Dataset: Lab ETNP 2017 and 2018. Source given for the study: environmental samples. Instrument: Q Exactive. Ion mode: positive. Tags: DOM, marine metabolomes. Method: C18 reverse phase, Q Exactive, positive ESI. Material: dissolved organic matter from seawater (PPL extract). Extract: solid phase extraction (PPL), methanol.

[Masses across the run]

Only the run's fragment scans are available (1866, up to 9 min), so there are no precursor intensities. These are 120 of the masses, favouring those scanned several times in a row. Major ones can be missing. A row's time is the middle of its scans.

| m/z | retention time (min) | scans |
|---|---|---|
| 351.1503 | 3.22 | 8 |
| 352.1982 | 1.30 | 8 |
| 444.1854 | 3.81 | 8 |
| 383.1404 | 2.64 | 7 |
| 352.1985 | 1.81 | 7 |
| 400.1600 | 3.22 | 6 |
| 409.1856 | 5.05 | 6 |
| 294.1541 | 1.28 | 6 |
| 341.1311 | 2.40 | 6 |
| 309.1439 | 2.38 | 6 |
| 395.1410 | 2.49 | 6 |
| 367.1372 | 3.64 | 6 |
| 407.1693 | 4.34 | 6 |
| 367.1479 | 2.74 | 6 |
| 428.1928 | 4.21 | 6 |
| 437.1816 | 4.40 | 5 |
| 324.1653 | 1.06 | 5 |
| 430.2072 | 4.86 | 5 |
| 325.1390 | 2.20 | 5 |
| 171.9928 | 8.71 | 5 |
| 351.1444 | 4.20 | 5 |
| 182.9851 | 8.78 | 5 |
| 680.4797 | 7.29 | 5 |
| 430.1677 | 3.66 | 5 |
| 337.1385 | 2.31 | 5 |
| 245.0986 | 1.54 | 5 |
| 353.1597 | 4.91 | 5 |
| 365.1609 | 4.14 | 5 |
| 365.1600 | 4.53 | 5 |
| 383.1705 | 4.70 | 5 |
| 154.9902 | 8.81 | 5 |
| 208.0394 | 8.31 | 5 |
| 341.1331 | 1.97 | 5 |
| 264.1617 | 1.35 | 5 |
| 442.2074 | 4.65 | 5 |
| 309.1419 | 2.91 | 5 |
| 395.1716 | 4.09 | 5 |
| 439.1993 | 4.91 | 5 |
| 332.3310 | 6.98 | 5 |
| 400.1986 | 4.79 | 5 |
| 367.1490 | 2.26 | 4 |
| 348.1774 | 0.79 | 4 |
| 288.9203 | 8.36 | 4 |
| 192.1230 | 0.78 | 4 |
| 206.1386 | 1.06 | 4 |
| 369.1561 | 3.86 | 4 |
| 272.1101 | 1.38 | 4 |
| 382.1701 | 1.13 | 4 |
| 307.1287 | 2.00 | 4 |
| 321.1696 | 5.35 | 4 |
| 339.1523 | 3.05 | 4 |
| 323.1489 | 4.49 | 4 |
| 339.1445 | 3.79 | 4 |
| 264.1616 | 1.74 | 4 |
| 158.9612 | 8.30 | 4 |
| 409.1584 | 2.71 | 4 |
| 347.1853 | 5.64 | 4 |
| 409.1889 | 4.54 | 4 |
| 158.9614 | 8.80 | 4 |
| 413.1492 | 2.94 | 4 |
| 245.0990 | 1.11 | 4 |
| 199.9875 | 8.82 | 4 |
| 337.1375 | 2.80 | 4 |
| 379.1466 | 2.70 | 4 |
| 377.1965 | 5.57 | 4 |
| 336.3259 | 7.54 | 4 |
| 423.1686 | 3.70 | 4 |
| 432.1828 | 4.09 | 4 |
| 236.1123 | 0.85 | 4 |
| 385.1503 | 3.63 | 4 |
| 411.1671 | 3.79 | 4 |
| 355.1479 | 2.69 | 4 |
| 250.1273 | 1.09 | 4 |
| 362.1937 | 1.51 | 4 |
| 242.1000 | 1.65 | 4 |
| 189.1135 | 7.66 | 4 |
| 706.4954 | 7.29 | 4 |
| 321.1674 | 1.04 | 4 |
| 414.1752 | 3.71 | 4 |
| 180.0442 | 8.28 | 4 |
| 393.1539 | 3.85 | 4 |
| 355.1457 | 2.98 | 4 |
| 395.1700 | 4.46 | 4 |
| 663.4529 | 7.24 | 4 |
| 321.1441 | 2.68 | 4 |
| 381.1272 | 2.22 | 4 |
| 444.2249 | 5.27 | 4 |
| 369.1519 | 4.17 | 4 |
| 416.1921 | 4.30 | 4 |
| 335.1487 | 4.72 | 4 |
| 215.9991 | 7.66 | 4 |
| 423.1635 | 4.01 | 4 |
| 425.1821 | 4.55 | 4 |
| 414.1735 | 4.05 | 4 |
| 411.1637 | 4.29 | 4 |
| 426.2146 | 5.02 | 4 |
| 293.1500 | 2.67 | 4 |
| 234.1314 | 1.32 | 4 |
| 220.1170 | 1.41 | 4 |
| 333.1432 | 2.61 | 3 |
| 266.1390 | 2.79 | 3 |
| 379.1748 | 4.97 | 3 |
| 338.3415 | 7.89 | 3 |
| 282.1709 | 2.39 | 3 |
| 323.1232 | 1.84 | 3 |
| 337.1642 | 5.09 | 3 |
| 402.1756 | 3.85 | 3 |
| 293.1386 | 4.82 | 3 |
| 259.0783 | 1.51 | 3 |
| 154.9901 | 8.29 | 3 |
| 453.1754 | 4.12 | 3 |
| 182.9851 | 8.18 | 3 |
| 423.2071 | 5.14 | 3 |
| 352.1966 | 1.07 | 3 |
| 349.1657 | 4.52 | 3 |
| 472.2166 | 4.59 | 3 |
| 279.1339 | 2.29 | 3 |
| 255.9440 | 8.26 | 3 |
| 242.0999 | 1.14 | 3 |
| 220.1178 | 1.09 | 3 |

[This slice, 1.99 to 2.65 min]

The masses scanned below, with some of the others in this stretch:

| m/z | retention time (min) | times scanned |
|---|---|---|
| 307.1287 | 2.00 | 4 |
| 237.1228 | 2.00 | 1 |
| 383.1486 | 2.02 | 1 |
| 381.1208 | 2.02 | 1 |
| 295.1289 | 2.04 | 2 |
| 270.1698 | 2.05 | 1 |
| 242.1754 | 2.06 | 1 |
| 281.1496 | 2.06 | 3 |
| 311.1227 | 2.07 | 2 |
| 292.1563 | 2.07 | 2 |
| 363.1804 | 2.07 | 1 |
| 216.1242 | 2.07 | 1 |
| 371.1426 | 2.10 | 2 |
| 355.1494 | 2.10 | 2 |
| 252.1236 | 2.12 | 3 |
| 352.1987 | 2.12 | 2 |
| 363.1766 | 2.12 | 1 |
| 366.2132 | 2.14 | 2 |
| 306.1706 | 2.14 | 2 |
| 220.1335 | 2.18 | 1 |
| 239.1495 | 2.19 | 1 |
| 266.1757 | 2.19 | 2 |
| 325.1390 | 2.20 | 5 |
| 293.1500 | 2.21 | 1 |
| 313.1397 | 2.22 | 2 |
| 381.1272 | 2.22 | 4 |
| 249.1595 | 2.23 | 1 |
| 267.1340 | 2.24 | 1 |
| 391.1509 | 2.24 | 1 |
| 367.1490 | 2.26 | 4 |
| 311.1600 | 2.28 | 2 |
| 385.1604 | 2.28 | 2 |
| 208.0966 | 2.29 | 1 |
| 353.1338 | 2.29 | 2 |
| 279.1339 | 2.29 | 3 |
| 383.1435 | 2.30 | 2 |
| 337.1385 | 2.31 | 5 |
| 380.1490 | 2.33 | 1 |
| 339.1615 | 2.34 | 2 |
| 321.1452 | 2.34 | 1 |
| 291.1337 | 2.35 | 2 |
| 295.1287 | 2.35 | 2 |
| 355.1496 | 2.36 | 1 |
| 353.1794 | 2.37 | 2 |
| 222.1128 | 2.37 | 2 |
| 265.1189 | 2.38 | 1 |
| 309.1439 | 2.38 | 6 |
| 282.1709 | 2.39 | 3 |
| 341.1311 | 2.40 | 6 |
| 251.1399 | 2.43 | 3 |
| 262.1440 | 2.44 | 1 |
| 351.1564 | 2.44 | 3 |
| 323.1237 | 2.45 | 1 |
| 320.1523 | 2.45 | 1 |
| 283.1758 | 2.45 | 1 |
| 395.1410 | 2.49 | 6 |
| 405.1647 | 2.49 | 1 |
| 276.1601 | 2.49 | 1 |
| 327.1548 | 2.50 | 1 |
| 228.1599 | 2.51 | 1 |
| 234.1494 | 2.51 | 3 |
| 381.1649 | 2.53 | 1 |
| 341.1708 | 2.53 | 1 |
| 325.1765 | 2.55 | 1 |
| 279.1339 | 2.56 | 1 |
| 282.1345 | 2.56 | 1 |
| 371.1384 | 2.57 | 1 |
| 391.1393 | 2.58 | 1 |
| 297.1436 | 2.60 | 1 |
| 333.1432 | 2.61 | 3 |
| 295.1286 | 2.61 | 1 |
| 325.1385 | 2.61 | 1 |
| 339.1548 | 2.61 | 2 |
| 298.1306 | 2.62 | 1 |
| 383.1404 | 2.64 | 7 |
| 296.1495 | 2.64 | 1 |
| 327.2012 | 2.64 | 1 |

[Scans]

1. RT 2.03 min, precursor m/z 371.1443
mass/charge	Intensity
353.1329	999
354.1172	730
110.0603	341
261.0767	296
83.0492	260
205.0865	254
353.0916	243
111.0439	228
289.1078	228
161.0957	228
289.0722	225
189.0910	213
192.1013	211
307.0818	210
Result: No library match. Formula candidates: C16H23N2O8+, score 0.90. The first would be C16H22N2O8 as [M+H]+. If C16H23N2O8+: fragment formulas: 354.1172 C16H20NO8+, 353.1329 C16H21N2O7+, 307.0818 C15H15O7+, 289.0722 C15H13O6+, 261.0767 C14H13O5+, 205.0865 C12H13O3+, 192.1013 C11H14NO2+, 189.0910 C12H13O2+, 161.0957 C11H13O+, 111.0439 C6H7O2+, 110.0603 C6H8NO+, 83.0492 C5H7O+. Neutral losses: NH3 to 354.1172, H2O to 353.1329.

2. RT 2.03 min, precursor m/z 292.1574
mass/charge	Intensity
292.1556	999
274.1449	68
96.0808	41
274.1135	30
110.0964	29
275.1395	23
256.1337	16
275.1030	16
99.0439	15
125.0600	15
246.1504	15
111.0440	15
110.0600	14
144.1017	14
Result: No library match. No confident formula. Small ions: 110.0964 C7H12N+, 96.0808 C6H10N+.

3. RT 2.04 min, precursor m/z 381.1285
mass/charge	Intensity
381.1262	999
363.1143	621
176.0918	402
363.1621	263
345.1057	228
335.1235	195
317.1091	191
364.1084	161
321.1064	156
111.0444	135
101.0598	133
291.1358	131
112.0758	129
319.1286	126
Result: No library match. No confident formula. Neutral losses: CH2O2 to 335.1235, C2H4O2 to 321.1064. Small ions: 112.0758 C6H10NO+, 111.0444 C6H7O2+, 101.0598 C5H9O2+.

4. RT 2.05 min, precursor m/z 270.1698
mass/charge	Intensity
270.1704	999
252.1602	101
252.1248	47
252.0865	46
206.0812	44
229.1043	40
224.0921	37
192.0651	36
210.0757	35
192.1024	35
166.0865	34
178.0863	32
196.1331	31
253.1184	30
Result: Likely formula C14H23NO4 ([M+H]+, ion C14H24NO4+).
Annotated peaks: m/z 270.1704 C14H24NO4+ precursor; m/z 252.1602 C14H22NO3+ loss of H2O; m/z 196.1331 C11H18NO2+ loss of C3H6O2; m/z 192.1024 C11H14NO2+; m/z 166.0865 C9H12NO2+

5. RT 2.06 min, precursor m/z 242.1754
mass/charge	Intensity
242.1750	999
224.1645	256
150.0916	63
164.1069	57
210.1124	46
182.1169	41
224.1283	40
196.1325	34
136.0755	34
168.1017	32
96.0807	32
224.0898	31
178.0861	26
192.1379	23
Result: Likely formula C13H23NO3 ([M+H]+, ion C13H24NO3+).
Annotated peaks: m/z 242.1750 C13H24NO3+ precursor; m/z 224.1645 C13H22NO2+ loss of H2O; m/z 196.1325 C11H18NO2+ loss of C2H6O; m/z 192.1379 C12H18NO+; m/z 182.1169 C10H16NO2+ loss of C3H8O; m/z 168.1017 C9H14NO2+ loss of C4H10O; m/z 164.1069 C10H14NO+; m/z 96.0807 C6H10N+

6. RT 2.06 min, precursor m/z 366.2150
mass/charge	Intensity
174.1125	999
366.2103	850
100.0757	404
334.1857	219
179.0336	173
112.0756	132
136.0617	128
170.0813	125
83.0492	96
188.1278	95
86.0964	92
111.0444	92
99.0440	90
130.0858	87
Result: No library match. No confident formula. Small ions: 111.0444 C6H7O2+, 100.0757 C5H10NO+, 99.0440 C5H7O2+, 86.0964 C5H12N+, 83.0492 C5H7O+.

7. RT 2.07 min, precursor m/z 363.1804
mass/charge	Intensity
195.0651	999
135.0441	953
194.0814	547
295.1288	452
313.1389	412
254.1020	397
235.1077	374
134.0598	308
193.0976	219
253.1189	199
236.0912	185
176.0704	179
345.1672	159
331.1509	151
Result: Tentative composition C20H27O6+. The call may need more than this one scan.

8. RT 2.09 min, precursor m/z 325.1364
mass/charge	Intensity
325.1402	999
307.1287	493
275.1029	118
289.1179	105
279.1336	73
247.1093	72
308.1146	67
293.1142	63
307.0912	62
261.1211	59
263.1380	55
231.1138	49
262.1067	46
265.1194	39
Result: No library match. No confident formula. Neutral losses: CH2O2 + H2O to 261.1211.

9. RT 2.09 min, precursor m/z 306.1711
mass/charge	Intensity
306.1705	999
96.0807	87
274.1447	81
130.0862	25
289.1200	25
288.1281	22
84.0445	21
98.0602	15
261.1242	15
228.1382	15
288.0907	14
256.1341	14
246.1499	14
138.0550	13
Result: Likely formula C17H23NO4 ([M+H]+, ion C17H24NO4+).
Annotated peaks: m/z 306.1705 C17H24NO4+ precursor; m/z 274.1447 C16H20NO3+ loss of CH4O; m/z 256.1341 C16H18NO2+; m/z 246.1499 C15H20NO2+ loss of C2H4O2; m/z 228.1382 C15H18NO+ loss of C2H6O3; m/z 138.0550 C7H8NO2+; m/z 130.0862 C6H12NO2+; m/z 98.0602 C5H8NO+; m/z 96.0807 C6H10N+; m/z 84.0445 C4H6NO+
Ranked candidates for C17H23NO4 [M+H]+: COC1CC=C2CCN3CCCC4(O)COC(=O)C=C4C23C1, p=0.11; other, p=0.89

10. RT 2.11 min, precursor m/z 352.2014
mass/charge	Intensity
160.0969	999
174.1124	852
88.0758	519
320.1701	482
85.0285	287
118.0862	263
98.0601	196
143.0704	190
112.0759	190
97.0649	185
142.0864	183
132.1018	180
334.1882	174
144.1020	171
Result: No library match. No confident formula. Small ions: 160.0969 C7H14NO3+, 144.1020 C7H14NO2+, 143.0704 C7H11O3+, 142.0864 C7H12NO2+, 118.0862 C5H12NO2+, 112.0759 C6H10NO+, 98.0601 C5H8NO+, 97.0649 C6H9O+, 88.0758 C4H10NO+, 85.0285 C4H5O2+.

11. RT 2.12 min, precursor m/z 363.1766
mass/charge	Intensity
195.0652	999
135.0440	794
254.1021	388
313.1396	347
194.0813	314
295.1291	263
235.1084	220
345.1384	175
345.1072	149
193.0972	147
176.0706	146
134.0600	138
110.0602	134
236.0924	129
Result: Likely formula C15H26N2O8 ([M+H]+, ion C15H27N2O8+). Class: Organooxygen compounds.
Annotated peaks: m/z 313.1396 C14H21N2O6+; m/z 295.1291 C14H19N2O5+; m/z 254.1021 C12H16NO5+; m/z 236.0924 C12H14NO4+; m/z 235.1084 C12H15N2O3+; m/z 195.0652 C10H11O4+; m/z 194.0813 C10H12NO3+; m/z 193.0972 C10H13N2O2+; m/z 176.0706 C10H10NO2+; m/z 135.0440 C8H7O2+; m/z 134.0600 C8H8NO+; m/z 110.0602 C6H8NO+
Ranked candidates for C15H26N2O8 [M+H]+: COC(=O)C1(OC)CC(O)C(NC(C)=O)C(C(NC(C)=O)C(C)O)O1 (in silico), p=0.14; other, p=0.86

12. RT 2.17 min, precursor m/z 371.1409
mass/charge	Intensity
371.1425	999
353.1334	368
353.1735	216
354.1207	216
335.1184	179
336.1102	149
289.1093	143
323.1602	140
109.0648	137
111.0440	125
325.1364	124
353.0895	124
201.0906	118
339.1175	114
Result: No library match. No confident formula. Neutral losses: CH2O2 to 325.1364. Small ions: 111.0440 C6H7O2+, 109.0648 C7H9O+.

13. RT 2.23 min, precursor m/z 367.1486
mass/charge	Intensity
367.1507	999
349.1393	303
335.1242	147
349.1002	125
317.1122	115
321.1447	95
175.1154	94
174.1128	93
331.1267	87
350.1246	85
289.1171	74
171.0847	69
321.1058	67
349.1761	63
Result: Ion formula C17H23N2O7+; adduct and structure open. A better scan would help confirm this.
Annotated peaks: m/z 367.1507 C17H23N2O7+ precursor; m/z 350.1246 C17H20NO7+ loss of NH3; m/z 349.1393 C17H21N2O6+ loss of H2O; m/z 335.1242 C16H19N2O6+ loss of CH4O; m/z 321.1447 C16H21N2O5+ loss of CH2O2; m/z 317.1122 C16H17N2O5+; m/z 289.1171 C15H17N2O4+ loss of C2H6O3; m/z 174.1128 C8H16NO3+

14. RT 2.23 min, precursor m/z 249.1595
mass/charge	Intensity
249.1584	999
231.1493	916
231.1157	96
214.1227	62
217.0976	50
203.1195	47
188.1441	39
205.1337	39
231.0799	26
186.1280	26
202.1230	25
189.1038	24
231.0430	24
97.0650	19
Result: Likely formula C14H20N2O2 ([M+H]+, ion C14H21N2O2+).
Annotated peaks: m/z 249.1584 C14H21N2O2+ precursor; m/z 231.1493 C14H19N2O+ loss of H2O; m/z 214.1227 C14H16NO+ loss of H2O + NH3; m/z 205.1337 C12H17N2O+ loss of C2H4O; m/z 188.1441 C13H18N+ loss of CH3NO2

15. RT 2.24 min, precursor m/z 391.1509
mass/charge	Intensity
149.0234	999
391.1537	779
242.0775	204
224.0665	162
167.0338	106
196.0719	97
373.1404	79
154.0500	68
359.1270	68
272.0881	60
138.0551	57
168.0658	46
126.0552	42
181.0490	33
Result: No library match. No confident formula. Small ions: 154.0500 C7H8NO3+, 138.0551 C7H8NO2+.

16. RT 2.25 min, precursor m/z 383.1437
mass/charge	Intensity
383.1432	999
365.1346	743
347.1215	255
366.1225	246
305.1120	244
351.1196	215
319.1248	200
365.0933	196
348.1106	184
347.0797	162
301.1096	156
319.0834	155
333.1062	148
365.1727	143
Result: Tentative composition C17H23N2O8+. A better scan would help confirm this.
Annotated peaks: m/z 383.1432 C17H23N2O8+ precursor; m/z 365.1346 C17H21N2O7+ loss of H2O; m/z 351.1196 C16H19N2O7+ loss of CH4O; m/z 319.1248 C13H21NO8+•; m/z 305.1120 C15H17N2O5+ loss of C2H6O3

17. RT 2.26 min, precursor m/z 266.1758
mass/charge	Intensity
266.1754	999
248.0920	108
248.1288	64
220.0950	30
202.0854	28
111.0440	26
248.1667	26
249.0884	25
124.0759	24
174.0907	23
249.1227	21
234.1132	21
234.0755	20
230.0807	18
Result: Ion formula C15H24NO3+; adduct and structure open.

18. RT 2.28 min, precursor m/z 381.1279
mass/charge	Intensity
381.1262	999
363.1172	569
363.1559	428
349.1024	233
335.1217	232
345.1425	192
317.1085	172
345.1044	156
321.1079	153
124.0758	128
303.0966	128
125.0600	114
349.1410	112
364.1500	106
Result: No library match. No confident formula. Neutral losses: H2O to 363.1172, CH4O to 349.1024, CH2O2 to 335.1217, C2H4O2 to 321.1079. Small ions: 125.0600 C7H9O2+, 124.0758 C7H10NO+.

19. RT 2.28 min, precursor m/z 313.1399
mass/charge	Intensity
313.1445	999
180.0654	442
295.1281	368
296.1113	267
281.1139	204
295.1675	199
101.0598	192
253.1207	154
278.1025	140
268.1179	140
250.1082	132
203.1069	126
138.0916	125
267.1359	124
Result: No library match. No confident formula. Neutral losses: CH4O to 281.1139, H2O + NH3 to 278.1025, CH3NO to 268.1179. Small ions: 138.0916 C8H12NO+, 101.0598 C5H9O2+.

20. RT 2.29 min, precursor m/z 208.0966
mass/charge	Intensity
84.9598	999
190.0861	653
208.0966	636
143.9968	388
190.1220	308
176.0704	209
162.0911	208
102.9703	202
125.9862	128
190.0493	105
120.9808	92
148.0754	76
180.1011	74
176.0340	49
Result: Tentative composition C11H14NO3+. May be an in-source fragment.

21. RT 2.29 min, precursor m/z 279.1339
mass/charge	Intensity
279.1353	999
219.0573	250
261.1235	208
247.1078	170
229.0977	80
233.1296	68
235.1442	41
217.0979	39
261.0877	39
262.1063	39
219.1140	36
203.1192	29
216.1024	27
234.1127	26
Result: Ion formula C14H19N2O4+; adduct and structure open. A better scan would help confirm this.
Annotated peaks: m/z 279.1353 C14H19N2O4+ precursor; m/z 262.1063 C14H16NO4+ loss of NH3; m/z 261.1235 C14H17N2O3+ loss of H2O; m/z 247.1078 C13H15N2O3+ loss of CH4O; m/z 235.1442 C13H19N2O2+ loss of CO2; m/z 234.1127 C13H16NO3+ loss of CH3NO; m/z 233.1296 C13H17N2O2+ loss of CH2O2; m/z 229.0977 C13H13N2O2+; m/z 219.1140 C12H15N2O2+ loss of C2H4O2; m/z 217.0979 C12H13N2O2+ loss of C2H6O2; m/z 216.1024 C13H14NO2+ loss of CH5NO2

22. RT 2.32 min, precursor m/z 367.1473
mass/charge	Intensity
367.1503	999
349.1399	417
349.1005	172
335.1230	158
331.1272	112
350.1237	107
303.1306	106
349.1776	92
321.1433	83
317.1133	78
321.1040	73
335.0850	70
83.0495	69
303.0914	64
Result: Tentative composition C17H23N2O7+.
Annotated peaks: m/z 367.1503 C17H23N2O7+ precursor; m/z 350.1237 C17H20NO7+ loss of NH3; m/z 349.1399 C17H21N2O6+ loss of H2O; m/z 335.1230 C16H19N2O6+ loss of CH4O; m/z 331.1272 C17H19N2O5+ loss of 2 H2O; m/z 321.1433 C16H21N2O5+ loss of CH2O2; m/z 317.1133 C16H17N2O5+; m/z 303.1306 C13H21NO7+•; m/z 83.0495 C5H7O+

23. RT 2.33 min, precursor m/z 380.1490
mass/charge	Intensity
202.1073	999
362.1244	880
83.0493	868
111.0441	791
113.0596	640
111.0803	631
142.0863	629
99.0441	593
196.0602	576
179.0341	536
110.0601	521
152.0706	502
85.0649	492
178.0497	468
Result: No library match. No confident formula. Small ions: 152.0706 C8H10NO2+, 142.0863 C7H12NO2+, 111.0441 C6H7O2+, 110.0601 C6H8NO+, 99.0441 C5H7O2+, 85.0649 C5H9O+, 83.0493 C5H7O+.

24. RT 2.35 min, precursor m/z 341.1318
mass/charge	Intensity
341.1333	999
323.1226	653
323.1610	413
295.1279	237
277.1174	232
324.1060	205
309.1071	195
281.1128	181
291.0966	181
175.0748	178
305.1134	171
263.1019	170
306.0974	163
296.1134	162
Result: Reads as metal adduct ion.

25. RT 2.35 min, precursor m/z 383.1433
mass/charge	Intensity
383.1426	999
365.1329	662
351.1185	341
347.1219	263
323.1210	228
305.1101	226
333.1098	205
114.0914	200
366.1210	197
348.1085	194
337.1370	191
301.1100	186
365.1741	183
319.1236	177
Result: Tentative composition C17H23N2O8+. A better scan would help confirm this.
Annotated peaks: m/z 383.1426 C17H23N2O8+ precursor; m/z 365.1329 C17H21N2O7+ loss of H2O; m/z 351.1185 C16H19N2O7+ loss of CH4O; m/z 348.1085 C17H18NO7+ loss of H2O + NH3; m/z 333.1098 C16H17N2O6+; m/z 305.1101 C12H19NO8+•; m/z 114.0914 C6H12NO+

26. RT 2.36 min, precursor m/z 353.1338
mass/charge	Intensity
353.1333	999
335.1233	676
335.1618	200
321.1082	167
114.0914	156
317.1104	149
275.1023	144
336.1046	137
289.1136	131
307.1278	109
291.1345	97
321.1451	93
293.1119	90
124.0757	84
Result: Tentative composition C16H21N2O7+.
Annotated peaks: m/z 353.1333 C16H21N2O7+ precursor; m/z 335.1233 C16H19N2O6+ loss of H2O; m/z 321.1082 C15H17N2O6+ loss of CH4O; m/z 307.1278 C15H19N2O5+ loss of CH2O2; m/z 293.1119 C14H17N2O5+ loss of C2H4O2; m/z 291.1345 C15H19N2O4+ loss of CH2O3; m/z 275.1023 C14H15N2O4+ loss of C2H6O3; m/z 124.0757 C7H10NO+; m/z 114.0914 C6H12NO+

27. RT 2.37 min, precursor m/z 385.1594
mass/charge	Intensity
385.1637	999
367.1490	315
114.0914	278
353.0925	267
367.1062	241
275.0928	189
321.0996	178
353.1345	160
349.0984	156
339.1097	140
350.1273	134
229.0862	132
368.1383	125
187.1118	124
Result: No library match. No confident formula. Neutral losses: H2O to 367.1490, CH4O to 353.1345. Small ions: 114.0914 C6H12NO+.

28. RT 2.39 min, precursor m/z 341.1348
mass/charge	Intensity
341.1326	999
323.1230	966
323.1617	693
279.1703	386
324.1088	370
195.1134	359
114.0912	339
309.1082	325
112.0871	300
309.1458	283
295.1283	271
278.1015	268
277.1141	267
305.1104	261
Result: Tentative composition C15H21N2O7+.
Annotated peaks: m/z 341.1326 C15H21N2O7+ precursor; m/z 324.1088 C15H18NO7+ loss of NH3; m/z 323.1230 C15H19N2O6+ loss of H2O; m/z 309.1082 C14H17N2O6+ loss of CH4O; m/z 295.1283 C14H19N2O5+ loss of CH2O2; m/z 278.1015 C14H16NO5+ loss of CH5NO2; m/z 195.1134 C10H15N2O2+; m/z 114.0912 C6H12NO+

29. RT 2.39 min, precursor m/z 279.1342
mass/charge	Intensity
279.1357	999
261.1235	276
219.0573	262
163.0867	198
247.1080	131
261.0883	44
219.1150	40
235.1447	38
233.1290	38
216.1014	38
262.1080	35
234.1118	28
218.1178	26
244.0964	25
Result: Ion formula C14H19N2O4+; adduct and structure open. A better scan would help confirm this.
Annotated peaks: m/z 279.1357 C14H19N2O4+ precursor; m/z 262.1080 C14H16NO4+ loss of NH3; m/z 261.1235 C14H17N2O3+ loss of H2O; m/z 247.1080 C13H15N2O3+ loss of CH4O; m/z 244.0964 C14H14NO3+ loss of H2O + NH3; m/z 235.1447 C13H19N2O2+ loss of CO2; m/z 234.1118 C13H16NO3+ loss of CH3NO; m/z 233.1290 C13H17N2O2+ loss of CH2O2; m/z 218.1178 C13H16NO2+ loss of CH3NO2; m/z 216.1014 C13H14NO2+ loss of CH5NO2; m/z 163.0867 C9H11N2O+

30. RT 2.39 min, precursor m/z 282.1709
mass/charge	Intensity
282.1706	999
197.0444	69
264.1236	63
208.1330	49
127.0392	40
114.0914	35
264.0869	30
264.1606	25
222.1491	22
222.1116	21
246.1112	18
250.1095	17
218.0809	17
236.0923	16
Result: Likely formula C15H23NO4 ([M+H]+, ion C15H24NO4+).
Annotated peaks: m/z 282.1706 C15H24NO4+ precursor; m/z 264.1606 C15H22NO3+ loss of H2O; m/z 222.1491 C13H20NO2+ loss of C2H4O2; m/z 222.1116 C12H16NO3+ loss of C3H8O; m/z 208.1330 C12H18NO2+ loss of C3H6O2; m/z 127.0392 C6H7O3+; m/z 114.0914 C6H12NO+

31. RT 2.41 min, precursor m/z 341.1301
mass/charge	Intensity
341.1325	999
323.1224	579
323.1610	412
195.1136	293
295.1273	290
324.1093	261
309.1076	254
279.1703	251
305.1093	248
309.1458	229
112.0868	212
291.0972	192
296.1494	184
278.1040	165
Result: Reads as metal adduct ion.

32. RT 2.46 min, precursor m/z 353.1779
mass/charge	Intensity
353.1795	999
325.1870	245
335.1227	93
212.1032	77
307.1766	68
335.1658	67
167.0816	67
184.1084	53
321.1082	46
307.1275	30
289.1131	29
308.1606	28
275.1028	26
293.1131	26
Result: Likely calcium adduct ion: CaC18H33O2S+.

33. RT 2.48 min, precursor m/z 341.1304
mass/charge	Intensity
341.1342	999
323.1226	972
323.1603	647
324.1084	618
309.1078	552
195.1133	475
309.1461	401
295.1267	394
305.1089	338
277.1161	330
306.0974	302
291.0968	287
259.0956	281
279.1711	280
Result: Reads as metal adduct ion.

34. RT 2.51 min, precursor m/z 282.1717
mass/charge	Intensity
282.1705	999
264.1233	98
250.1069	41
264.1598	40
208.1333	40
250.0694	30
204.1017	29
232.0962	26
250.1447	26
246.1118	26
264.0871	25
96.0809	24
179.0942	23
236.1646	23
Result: Likely formula C15H23NO4 ([M+H]+, ion C15H24NO4+).
Annotated peaks: m/z 282.1705 C15H24NO4+ precursor; m/z 264.1598 C15H22NO3+ loss of H2O; m/z 250.1447 C14H20NO3+ loss of CH4O; m/z 236.1646 C14H22NO2+ loss of CH2O2; m/z 208.1333 C12H18NO2+ loss of C3H6O2; m/z 204.1017 C12H14NO2+; m/z 179.0942 C10H13NO2+•; m/z 96.0809 C6H10N+

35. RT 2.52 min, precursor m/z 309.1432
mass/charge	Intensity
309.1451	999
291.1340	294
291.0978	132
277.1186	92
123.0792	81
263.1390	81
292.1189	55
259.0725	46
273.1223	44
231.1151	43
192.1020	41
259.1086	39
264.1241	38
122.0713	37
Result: Ion formula C15H21N2O5+; adduct and structure open.
Annotated peaks: m/z 309.1451 C15H21N2O5+ precursor; m/z 292.1189 C15H18NO5+ loss of NH3; m/z 291.1340 C15H19N2O4+ loss of H2O; m/z 277.1186 C14H17N2O4+ loss of CH4O; m/z 273.1223 C15H17N2O3+ loss of 2 H2O; m/z 264.1241 C14H18NO4+ loss of CH3NO; m/z 263.1390 C14H19N2O3+ loss of CH2O2; m/z 259.1086 C14H15N2O3+; m/z 192.1020 C11H14NO2+

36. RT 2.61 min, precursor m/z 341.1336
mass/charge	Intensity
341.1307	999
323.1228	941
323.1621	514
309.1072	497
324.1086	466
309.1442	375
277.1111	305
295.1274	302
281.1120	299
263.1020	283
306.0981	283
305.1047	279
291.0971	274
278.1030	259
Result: Tentative composition C15H21N2O7+. Another ion of the same compound would help confirm this.
Annotated peaks: m/z 341.1307 C15H21N2O7+ precursor; m/z 324.1086 C15H18NO7+ loss of NH3; m/z 323.1228 C15H19N2O6+ loss of H2O; m/z 309.1072 C14H17N2O6+ loss of CH4O; m/z 306.0981 C15H16NO6+ loss of H2O + NH3; m/z 295.1274 C14H19N2O5+ loss of CH2O2; m/z 291.0971 C14H15N2O5+; m/z 281.1120 C13H17N2O5+ loss of C2H4O2; m/z 278.1030 C14H16NO5+ loss of CH5NO2; m/z 263.1020 C13H15N2O4+ loss of C2H6O3

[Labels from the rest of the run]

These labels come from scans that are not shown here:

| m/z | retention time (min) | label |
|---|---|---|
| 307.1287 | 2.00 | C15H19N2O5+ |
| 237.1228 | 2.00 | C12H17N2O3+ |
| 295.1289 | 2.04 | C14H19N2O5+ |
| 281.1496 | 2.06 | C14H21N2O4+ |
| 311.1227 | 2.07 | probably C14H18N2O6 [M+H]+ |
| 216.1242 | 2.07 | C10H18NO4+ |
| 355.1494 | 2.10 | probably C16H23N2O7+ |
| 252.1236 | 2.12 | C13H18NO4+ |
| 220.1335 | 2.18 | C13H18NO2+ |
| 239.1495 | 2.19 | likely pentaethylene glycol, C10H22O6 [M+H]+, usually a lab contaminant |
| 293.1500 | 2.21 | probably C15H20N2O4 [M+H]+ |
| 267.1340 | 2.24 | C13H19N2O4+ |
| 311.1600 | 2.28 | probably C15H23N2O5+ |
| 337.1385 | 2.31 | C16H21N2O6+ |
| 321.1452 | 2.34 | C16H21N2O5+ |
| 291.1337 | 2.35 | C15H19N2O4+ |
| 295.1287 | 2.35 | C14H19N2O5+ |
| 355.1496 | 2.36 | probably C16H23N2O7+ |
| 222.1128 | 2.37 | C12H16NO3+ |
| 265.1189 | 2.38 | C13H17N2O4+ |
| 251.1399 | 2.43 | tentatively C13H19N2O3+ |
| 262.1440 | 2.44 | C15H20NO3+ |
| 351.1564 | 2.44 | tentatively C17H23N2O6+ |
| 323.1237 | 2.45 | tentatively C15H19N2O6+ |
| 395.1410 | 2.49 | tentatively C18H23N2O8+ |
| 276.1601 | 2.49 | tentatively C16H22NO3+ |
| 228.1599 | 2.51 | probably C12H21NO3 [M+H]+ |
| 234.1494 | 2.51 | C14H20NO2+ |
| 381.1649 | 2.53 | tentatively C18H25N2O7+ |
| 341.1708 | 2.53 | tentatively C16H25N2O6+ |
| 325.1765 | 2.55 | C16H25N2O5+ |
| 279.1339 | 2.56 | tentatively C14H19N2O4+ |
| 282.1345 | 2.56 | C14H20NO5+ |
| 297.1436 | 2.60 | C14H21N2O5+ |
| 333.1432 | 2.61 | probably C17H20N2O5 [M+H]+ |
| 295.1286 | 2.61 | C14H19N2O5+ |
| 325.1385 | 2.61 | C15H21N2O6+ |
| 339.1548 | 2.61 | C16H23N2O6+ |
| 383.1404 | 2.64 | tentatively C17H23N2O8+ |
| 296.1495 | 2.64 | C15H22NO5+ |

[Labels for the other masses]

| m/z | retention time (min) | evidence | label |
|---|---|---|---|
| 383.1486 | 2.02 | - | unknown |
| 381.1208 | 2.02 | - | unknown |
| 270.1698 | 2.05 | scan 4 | probably C14H23NO4 [M+H]+ |
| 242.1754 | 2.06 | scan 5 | probably C13H23NO3 [M+H]+ |
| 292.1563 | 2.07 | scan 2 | unknown |
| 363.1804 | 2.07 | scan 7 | tentatively C20H27O6+ |
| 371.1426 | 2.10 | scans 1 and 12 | unknown |
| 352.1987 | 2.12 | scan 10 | unknown |
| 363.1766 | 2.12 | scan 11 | probably C15H26N2O8 [M+H]+ |
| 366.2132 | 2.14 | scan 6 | unknown |
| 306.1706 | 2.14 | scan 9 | probably C17H23NO4 [M+H]+ |
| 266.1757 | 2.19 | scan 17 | probably C15H24NO3+ |
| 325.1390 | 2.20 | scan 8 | unknown |
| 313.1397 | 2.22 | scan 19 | unknown |
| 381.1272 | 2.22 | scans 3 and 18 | unknown |
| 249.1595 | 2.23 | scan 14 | probably C14H20N2O2 [M+H]+ |
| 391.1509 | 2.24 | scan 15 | unknown |
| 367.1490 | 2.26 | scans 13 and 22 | probably C17H23N2O7+ |
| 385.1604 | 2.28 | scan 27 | unknown |
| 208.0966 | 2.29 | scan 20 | tentatively C11H14NO3+ |
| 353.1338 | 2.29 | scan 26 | tentatively C16H21N2O7+ |
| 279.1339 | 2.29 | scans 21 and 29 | probably C14H19N2O4+ |
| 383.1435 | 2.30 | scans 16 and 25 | tentatively C17H23N2O8+ |
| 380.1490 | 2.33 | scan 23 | unknown |
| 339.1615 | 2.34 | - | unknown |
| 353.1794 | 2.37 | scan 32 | probably a calcium adduct ion |
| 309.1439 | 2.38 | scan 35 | C15H21N2O5+ |
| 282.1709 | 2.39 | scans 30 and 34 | probably C15H23NO4 [M+H]+ |
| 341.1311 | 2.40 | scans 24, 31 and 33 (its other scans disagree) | probably a metal adduct ion |
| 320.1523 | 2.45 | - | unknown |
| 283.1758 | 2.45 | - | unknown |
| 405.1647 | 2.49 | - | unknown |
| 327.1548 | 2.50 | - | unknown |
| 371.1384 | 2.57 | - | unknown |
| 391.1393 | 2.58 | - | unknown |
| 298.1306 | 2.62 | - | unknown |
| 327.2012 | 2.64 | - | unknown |